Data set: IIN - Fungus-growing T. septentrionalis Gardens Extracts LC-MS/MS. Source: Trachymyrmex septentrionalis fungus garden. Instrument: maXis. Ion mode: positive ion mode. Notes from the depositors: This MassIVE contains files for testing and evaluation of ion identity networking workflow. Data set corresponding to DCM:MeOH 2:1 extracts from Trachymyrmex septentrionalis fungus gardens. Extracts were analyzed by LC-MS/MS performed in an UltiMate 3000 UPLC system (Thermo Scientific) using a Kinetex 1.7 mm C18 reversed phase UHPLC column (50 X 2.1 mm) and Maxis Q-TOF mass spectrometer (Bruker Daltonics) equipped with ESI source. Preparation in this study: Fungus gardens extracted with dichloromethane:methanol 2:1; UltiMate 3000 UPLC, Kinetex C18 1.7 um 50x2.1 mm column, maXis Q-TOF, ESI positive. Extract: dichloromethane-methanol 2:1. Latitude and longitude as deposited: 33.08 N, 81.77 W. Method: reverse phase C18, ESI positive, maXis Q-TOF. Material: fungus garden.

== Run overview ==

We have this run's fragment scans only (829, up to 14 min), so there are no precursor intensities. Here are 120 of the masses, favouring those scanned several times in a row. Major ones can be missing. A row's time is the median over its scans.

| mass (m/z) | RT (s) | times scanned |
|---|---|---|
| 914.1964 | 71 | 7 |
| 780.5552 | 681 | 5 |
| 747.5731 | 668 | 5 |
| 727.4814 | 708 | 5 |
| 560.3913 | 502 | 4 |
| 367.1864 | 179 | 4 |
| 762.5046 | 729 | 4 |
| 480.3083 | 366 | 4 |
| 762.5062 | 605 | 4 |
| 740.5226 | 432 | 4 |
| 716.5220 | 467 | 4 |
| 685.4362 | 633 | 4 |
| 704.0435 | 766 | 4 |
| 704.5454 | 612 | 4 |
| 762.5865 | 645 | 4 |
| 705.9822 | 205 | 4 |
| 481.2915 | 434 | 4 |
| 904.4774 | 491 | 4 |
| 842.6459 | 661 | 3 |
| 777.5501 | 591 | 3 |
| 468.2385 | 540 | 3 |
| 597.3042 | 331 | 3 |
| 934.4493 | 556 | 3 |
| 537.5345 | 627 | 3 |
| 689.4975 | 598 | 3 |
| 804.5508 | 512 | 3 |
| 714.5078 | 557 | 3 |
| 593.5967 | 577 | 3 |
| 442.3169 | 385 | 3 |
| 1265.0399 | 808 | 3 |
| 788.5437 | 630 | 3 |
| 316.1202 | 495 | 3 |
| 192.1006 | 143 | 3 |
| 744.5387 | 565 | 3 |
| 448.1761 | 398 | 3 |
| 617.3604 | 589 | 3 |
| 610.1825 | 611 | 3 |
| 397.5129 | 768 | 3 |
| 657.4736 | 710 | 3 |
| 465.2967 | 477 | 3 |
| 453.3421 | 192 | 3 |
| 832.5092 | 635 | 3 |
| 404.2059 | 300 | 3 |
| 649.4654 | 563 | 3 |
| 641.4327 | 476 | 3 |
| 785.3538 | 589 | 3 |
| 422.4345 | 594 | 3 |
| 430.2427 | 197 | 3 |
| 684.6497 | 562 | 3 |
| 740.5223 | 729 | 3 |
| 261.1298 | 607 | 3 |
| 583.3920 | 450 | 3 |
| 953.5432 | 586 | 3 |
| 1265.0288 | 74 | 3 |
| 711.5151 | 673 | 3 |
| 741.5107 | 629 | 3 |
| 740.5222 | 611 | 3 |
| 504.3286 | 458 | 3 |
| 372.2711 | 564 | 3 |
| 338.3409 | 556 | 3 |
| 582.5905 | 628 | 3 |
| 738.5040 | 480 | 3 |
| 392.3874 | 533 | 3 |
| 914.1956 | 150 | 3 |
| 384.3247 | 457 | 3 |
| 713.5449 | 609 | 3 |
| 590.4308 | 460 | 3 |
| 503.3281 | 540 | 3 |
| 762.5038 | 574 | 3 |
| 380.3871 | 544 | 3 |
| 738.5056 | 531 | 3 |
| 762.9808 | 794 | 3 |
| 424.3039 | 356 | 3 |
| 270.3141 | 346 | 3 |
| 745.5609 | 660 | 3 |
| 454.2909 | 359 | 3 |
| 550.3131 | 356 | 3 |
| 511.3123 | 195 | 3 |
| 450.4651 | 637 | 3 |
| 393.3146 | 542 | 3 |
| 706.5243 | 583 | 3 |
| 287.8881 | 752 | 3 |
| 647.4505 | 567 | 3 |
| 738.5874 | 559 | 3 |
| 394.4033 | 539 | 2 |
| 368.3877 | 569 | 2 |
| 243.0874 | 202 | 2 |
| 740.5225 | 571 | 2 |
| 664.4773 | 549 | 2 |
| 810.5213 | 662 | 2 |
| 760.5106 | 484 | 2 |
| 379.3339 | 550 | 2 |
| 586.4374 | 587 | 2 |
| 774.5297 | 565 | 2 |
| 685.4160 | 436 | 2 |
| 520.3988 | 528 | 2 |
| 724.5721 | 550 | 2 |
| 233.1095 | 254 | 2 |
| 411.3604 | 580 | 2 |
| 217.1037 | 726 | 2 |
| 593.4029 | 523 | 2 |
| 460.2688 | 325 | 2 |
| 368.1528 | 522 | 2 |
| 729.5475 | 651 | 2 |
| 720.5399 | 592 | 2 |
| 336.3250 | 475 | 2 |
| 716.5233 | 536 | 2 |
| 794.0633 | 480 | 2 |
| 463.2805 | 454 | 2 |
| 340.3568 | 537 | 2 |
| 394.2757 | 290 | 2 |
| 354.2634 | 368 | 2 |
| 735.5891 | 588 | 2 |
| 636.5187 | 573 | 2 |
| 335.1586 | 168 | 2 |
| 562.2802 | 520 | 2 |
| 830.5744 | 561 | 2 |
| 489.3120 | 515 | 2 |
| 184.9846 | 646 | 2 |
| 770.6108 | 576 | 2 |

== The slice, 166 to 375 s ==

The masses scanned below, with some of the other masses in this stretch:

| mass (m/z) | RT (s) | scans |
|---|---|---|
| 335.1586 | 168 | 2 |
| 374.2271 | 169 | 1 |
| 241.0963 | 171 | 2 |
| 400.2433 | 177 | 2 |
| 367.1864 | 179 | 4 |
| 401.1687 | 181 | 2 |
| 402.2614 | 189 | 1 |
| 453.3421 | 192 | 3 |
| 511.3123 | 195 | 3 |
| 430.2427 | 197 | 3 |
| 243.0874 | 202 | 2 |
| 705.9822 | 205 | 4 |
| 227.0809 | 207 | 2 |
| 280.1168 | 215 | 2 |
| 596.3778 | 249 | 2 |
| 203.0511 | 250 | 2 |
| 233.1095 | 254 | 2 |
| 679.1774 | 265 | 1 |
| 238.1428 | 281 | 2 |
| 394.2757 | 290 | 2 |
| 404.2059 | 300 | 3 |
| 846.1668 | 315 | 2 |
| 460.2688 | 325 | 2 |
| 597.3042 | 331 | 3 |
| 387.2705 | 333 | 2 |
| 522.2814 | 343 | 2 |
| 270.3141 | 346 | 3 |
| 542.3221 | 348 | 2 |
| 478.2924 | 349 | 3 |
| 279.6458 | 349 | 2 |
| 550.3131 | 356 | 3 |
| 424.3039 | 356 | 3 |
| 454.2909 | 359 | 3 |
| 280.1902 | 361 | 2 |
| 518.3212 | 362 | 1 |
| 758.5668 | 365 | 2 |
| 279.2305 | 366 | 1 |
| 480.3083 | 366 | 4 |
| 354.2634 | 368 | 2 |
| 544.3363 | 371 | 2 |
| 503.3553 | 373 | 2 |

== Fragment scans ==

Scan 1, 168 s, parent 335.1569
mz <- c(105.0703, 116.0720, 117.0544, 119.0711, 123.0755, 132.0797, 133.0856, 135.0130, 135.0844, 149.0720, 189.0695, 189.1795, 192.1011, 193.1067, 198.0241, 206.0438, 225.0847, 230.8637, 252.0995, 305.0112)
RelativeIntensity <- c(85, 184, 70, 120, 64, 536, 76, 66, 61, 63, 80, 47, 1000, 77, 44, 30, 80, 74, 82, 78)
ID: Losses from the precursor: C8H13NO5 to 132.0797. By mass alone: 117.0544 C5H9O3+, 105.0703 C8H9+.

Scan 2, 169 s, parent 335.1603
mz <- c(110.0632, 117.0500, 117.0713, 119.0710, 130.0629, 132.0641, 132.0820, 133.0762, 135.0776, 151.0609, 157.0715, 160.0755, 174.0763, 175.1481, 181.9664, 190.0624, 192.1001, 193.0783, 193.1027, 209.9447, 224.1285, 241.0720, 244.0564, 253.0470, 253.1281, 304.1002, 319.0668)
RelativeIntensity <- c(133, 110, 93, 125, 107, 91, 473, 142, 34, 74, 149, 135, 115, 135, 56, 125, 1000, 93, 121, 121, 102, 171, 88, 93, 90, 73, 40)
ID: Losses from the precursor: C8H13NO5 to 132.0820. By mass alone: 132.0641 C5H10NO3+.

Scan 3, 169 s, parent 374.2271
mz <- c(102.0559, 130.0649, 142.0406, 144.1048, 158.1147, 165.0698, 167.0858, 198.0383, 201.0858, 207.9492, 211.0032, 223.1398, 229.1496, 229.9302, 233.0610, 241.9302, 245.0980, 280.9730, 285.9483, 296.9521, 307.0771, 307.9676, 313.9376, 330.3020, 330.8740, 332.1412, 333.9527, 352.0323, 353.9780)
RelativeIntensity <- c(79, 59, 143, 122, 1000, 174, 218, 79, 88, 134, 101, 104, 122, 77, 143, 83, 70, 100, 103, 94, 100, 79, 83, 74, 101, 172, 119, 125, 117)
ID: By mass alone: 130.0649 C9H8N+, 102.0559 C4H8NO2+.

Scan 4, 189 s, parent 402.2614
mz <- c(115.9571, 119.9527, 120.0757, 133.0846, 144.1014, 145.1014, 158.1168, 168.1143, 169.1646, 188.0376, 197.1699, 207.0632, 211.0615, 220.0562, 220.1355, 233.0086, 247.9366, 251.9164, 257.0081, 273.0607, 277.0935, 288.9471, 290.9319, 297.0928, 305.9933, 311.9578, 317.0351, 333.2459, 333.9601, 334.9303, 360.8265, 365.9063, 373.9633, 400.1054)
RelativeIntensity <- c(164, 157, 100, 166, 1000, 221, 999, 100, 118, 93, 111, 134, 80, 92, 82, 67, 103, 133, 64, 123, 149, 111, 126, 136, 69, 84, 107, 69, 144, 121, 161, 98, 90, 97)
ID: By mass alone: 145.1014 C11H13+. Ranked ion formulas (unconfirmed): C24H36NO4+, score 0.14.

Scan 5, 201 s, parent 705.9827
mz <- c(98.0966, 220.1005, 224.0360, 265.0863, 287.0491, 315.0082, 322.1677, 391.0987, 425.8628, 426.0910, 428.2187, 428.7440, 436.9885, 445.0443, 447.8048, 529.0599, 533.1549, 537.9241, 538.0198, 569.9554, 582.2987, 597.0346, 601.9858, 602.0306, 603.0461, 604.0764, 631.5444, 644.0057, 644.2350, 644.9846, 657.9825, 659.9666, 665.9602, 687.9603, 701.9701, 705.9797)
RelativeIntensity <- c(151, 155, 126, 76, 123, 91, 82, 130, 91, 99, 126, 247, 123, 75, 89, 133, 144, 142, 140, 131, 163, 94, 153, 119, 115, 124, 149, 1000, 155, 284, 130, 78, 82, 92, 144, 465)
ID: Losses from the precursor: CH4S to 657.9825. By mass alone: 98.0966 C6H12N+.

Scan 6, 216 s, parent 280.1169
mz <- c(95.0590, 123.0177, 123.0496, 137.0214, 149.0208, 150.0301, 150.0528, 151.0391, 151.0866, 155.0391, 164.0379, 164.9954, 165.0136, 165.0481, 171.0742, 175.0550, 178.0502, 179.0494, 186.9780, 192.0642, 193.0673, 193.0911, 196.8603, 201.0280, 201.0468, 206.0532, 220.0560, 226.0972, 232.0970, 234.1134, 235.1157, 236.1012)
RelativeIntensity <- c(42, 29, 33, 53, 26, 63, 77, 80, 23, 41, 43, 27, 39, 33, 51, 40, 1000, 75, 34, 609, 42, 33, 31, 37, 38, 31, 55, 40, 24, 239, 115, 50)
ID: C14H18NO5+; most likely C14H17NO5 as [M+H]+. No structure assigned. (p = 0.96). Likely class: Carboxylic acids and derivatives.
Candidates for C14H17NO5 [M+H]+, with the chance of each: CC(C)CC(C(=O)O)N1Cc2c(O)cc(O)cc2C1=O (in silico): 0.22; other: 0.78
Peak formulas, by exact mass: 151.0391 C8H7O3+; 178.0502 C9H8NO3+; 179.0494 C13H7O+; 192.0642 C10H10NO3+ (loss of C4H8O2); 234.1134 C13H16NO3+ (loss of CH2O2)

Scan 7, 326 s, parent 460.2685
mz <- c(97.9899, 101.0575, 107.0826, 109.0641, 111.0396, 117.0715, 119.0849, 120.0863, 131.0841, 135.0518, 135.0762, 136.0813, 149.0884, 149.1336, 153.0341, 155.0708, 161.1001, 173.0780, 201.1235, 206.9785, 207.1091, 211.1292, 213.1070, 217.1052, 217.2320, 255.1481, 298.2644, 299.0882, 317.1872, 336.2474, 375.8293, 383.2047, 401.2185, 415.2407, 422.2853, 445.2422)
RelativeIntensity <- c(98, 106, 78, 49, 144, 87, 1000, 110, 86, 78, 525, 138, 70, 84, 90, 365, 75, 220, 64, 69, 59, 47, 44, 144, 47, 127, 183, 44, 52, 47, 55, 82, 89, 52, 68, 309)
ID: Ion formula C26H38NO6+; adduct and structure open. (p = 0.90).
Peak formulas, by exact mass: 109.0641 C7H9O+; 119.0849 C9H11+; 131.0841 C10H11+; 149.1336 C11H17+; 155.0708 C8H11O3+; 217.1052 C10H17O5+; 317.1872 C23H25O+

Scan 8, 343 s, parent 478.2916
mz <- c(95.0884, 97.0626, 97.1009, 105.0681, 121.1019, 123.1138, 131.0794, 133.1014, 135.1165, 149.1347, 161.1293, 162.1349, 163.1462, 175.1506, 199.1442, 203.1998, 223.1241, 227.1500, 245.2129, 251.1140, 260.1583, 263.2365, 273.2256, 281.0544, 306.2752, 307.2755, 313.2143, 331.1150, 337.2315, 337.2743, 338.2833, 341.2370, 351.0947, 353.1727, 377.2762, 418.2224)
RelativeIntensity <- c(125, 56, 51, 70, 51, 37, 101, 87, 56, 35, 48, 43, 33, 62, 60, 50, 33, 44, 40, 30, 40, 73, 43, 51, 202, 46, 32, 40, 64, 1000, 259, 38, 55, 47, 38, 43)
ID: LPE 18:2, C23H44NO7P, [M+H]+; lysophosphatidylethanolamine by its class-specific fragments.
Peak formulas, by exact mass: 97.1009 C7H13+; 121.1019 C9H13+; 133.1014 C10H13+; 135.1165 C10H15+; 203.1998 C12H27O2+; 263.2365 C18H31O+; 337.2743 C21H37O3+; 338.2833 C17H41NO3P+; 353.1727 C15H30O7P+

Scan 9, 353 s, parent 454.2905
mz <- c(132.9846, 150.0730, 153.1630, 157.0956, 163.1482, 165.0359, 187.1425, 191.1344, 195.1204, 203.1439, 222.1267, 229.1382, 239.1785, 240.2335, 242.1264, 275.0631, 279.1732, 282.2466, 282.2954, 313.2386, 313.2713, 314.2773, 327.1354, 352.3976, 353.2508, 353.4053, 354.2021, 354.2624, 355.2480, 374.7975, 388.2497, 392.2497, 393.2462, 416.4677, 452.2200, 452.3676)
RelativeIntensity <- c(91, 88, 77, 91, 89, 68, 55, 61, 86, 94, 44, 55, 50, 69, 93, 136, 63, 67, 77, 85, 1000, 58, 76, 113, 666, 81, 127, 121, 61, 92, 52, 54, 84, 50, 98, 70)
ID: Level 3: LPE 16:0 | C21H44NO7P | [M+H]+.
Peak formulas, by exact mass: 153.1630 C11H21+; 163.1482 C12H19+; 203.1439 C14H19O+; 240.2335 C15H30NO+; 279.1732 C13H28O4P+; 313.2386 C18H33O4+; 313.2713 C19H37O3+; 354.2021 C15H33NO6P+; 354.2624 C20H36NO4+

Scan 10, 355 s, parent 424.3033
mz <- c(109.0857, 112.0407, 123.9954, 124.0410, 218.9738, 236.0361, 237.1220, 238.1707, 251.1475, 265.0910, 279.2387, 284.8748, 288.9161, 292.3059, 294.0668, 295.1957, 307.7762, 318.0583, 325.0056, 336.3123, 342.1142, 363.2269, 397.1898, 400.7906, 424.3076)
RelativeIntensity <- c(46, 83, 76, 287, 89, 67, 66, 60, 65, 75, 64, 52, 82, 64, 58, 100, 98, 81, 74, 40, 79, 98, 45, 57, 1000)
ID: Ion formula probably C24H42NO5+. This scan alone may not settle the call.

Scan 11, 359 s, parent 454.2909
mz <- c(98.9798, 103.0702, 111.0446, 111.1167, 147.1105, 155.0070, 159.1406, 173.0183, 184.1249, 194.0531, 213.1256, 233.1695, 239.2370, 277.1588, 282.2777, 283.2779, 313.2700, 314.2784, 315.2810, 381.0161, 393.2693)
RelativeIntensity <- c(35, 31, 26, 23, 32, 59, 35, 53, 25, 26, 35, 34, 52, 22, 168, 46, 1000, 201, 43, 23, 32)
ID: [M+H]+ of LPE 16:0, C21H44NO7P (rule-based lipid annotation).
Peak formulas, by exact mass: 239.2370 C16H31O+; 282.2777 C18H36NO+

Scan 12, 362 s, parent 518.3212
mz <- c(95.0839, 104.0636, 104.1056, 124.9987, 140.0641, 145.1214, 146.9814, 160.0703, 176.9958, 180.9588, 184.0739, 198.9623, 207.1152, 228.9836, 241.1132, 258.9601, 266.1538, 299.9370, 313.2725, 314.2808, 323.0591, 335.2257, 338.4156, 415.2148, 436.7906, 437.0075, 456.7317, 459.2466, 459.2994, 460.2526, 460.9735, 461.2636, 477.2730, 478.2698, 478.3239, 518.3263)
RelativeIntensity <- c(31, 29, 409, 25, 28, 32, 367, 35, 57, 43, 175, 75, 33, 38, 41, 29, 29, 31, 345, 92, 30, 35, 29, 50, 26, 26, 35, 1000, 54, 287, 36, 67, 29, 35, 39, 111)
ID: Lipid LPC 16:0 (C24H50NO7P, [M+Na]+); chains and positions are not fixed. (p = 0.92).
Peak formulas, by exact mass: 104.1056 C5H14NO+; 146.9814 C2H5NaO4P+; 313.2725 C19H37O3+; 459.2466 C21H41NaO7P+ (loss of C3H9N); 461.2636 C21H43NaO7P+ (loss of C3H7N); 518.3263 C24H50NNaO7P+ precursor

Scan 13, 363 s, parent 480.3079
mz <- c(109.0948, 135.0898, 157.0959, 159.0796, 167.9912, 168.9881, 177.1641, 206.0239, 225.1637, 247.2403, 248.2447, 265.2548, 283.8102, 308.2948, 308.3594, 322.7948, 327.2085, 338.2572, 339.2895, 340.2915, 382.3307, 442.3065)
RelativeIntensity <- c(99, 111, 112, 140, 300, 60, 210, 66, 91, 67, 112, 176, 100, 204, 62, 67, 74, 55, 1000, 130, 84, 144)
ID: lysophosphatidylethanolamine; LPE 18:1; C23H46NO7P; [M+H]+. Double-bond position and branching are not determined.
Peak formulas, by exact mass: 159.0796 C11H11O+; 168.9881 C3H6O6P+; 177.1641 C13H21+; 225.1637 C17H21+; 247.2403 C18H31+; 308.2948 C20H38NO+; 339.2895 C21H39O3+; 382.3307 C23H44NO3+ (loss of H3PO4)

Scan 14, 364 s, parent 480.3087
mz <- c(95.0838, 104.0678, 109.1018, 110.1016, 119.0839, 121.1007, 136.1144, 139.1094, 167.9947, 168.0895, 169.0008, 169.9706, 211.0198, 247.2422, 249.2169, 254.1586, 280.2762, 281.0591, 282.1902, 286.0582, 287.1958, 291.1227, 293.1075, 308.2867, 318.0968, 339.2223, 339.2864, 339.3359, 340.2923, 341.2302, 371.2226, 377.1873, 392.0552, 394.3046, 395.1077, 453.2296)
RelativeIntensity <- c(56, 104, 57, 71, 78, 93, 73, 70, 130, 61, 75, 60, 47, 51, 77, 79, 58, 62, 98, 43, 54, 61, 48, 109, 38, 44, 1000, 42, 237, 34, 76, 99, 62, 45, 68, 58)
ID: lysophosphatidylethanolamine; LPE 18:1; C23H46NO7P; [M+H]+.
Peak formulas, by exact mass: 109.1018 C8H13+; 121.1007 C9H13+; 247.2422 C18H31+; 339.2864 C21H39O3+; 394.3046 C20H45NO4P+ (loss of C3H2O3)

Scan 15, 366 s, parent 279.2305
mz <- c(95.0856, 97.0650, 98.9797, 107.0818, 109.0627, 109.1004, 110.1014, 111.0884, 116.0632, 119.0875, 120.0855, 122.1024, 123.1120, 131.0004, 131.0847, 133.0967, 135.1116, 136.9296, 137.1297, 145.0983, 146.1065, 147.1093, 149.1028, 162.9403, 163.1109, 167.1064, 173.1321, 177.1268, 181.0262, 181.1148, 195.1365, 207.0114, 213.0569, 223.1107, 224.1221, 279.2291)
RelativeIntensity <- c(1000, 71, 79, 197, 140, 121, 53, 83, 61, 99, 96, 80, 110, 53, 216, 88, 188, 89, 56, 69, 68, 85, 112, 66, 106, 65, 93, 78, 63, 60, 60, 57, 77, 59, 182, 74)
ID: Ion formula C18H31O2+; adduct and structure open. (p = 0.97).
Peak formulas, by exact mass: 95.0856 C7H11+; 97.0650 C6H9O+; 109.1004 C8H13+; 131.0847 C10H11+; 163.1109 C11H15O+; 167.1064 C10H15O2+; 177.1268 C12H17O+; 195.1365 C12H19O2+ (loss of C6H12); 279.2291 C18H31O2+ precursor

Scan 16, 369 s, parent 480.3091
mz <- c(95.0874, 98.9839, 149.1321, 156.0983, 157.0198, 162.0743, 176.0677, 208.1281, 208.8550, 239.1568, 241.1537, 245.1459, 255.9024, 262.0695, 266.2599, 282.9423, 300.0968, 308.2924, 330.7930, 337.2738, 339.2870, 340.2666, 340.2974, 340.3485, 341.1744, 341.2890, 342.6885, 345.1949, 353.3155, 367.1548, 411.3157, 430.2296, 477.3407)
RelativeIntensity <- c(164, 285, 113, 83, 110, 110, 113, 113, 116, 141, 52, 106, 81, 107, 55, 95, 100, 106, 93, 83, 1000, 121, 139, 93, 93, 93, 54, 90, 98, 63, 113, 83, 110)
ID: lysophosphatidylethanolamine; LPE 18:1; C23H46NO7P; [M+H]+. Double-bond position and branching are not determined.
Peak formulas, by exact mass: 98.9839 H4O4P+; 149.1321 C11H17+; 308.2924 C20H38NO+; 337.2738 C21H37O3+; 339.2870 C21H39O3+; 341.1744 C14H30O7P+

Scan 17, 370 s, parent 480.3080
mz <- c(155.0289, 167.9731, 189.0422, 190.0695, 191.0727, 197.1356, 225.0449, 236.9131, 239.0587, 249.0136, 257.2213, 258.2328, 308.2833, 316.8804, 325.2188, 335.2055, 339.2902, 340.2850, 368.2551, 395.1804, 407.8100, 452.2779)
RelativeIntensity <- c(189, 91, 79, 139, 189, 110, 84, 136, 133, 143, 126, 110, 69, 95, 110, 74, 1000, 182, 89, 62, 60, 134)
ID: lysophosphatidylethanolamine; LPE 18:1; C23H46NO7P; [M+H]+.
Peak formulas, by exact mass: 339.2902 C21H39O3+; 340.2850 C20H38NO3+; 368.2551 C17H39NO5P+; 452.2779 C21H43NO7P+ (loss of C2H4)

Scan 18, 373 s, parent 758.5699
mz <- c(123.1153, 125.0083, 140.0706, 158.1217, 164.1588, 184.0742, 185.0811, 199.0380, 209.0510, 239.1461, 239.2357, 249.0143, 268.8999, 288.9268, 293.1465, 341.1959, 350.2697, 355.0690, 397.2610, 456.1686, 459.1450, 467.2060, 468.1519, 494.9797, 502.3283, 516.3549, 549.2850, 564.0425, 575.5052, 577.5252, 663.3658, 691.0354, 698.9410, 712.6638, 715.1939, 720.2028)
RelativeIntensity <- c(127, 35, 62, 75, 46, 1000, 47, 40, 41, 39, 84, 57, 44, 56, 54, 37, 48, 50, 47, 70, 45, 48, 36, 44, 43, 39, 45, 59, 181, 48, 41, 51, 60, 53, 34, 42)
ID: Level 3: PC 34:2 | C42H80NO8P | [M+H]+. Sum composition; the individual chains are not resolved.
Peak formulas, by exact mass: 140.0706 C7H10NO2+; 185.0811 C9H13O4+; 239.2357 C16H31O+; 249.0143 C8H10O7P+; 350.2697 C21H36NO3+; 502.3283 C26H49NO6P+; 575.5052 C37H67O4+

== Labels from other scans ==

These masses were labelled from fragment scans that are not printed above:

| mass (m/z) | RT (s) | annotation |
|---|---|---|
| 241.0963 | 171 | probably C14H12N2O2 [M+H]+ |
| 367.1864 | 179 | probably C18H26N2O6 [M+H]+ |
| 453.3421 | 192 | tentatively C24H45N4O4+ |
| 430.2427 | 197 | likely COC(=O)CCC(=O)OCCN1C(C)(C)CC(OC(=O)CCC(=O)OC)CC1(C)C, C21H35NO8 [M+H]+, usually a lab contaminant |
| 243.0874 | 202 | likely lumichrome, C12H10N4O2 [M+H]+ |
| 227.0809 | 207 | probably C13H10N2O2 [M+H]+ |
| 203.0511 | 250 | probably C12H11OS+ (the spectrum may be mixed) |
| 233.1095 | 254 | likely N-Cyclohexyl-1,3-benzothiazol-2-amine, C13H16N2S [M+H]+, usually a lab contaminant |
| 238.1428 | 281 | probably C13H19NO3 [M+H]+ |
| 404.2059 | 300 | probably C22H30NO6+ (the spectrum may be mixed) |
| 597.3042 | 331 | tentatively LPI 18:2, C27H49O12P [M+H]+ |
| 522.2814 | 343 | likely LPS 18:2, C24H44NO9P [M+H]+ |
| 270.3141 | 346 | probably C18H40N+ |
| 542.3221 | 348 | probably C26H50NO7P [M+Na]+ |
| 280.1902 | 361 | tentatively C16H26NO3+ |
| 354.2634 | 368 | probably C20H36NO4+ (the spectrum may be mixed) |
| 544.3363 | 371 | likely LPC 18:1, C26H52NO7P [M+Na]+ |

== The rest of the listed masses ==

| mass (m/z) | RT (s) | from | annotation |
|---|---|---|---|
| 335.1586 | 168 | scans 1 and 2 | unlabelled |
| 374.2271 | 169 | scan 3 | unlabelled |
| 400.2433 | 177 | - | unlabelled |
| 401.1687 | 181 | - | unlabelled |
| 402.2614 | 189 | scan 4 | unlabelled |
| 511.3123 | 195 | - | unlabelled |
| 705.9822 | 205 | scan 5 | unlabelled |
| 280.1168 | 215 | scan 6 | probably C14H17NO5 [M+H]+ |
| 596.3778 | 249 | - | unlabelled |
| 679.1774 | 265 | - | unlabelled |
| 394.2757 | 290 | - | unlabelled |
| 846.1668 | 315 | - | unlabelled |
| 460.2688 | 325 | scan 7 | C26H38NO6+ |
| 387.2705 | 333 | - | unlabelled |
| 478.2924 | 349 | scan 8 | LPE 18:2, C23H44NO7P [M+H]+ |
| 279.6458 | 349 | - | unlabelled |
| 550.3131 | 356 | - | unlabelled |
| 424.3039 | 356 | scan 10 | tentatively C24H42NO5+ |
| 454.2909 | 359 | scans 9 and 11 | LPE 16:0, C21H44NO7P [M+H]+ |
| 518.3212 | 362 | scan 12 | LPC 16:0, C24H50NO7P [M+Na]+ |
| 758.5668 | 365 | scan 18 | PC 34:2, C42H80NO8P [M+H]+ |
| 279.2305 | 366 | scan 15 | C18H31O2+ |
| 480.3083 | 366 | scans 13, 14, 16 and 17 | LPE 18:1, C23H46NO7P [M+H]+ |
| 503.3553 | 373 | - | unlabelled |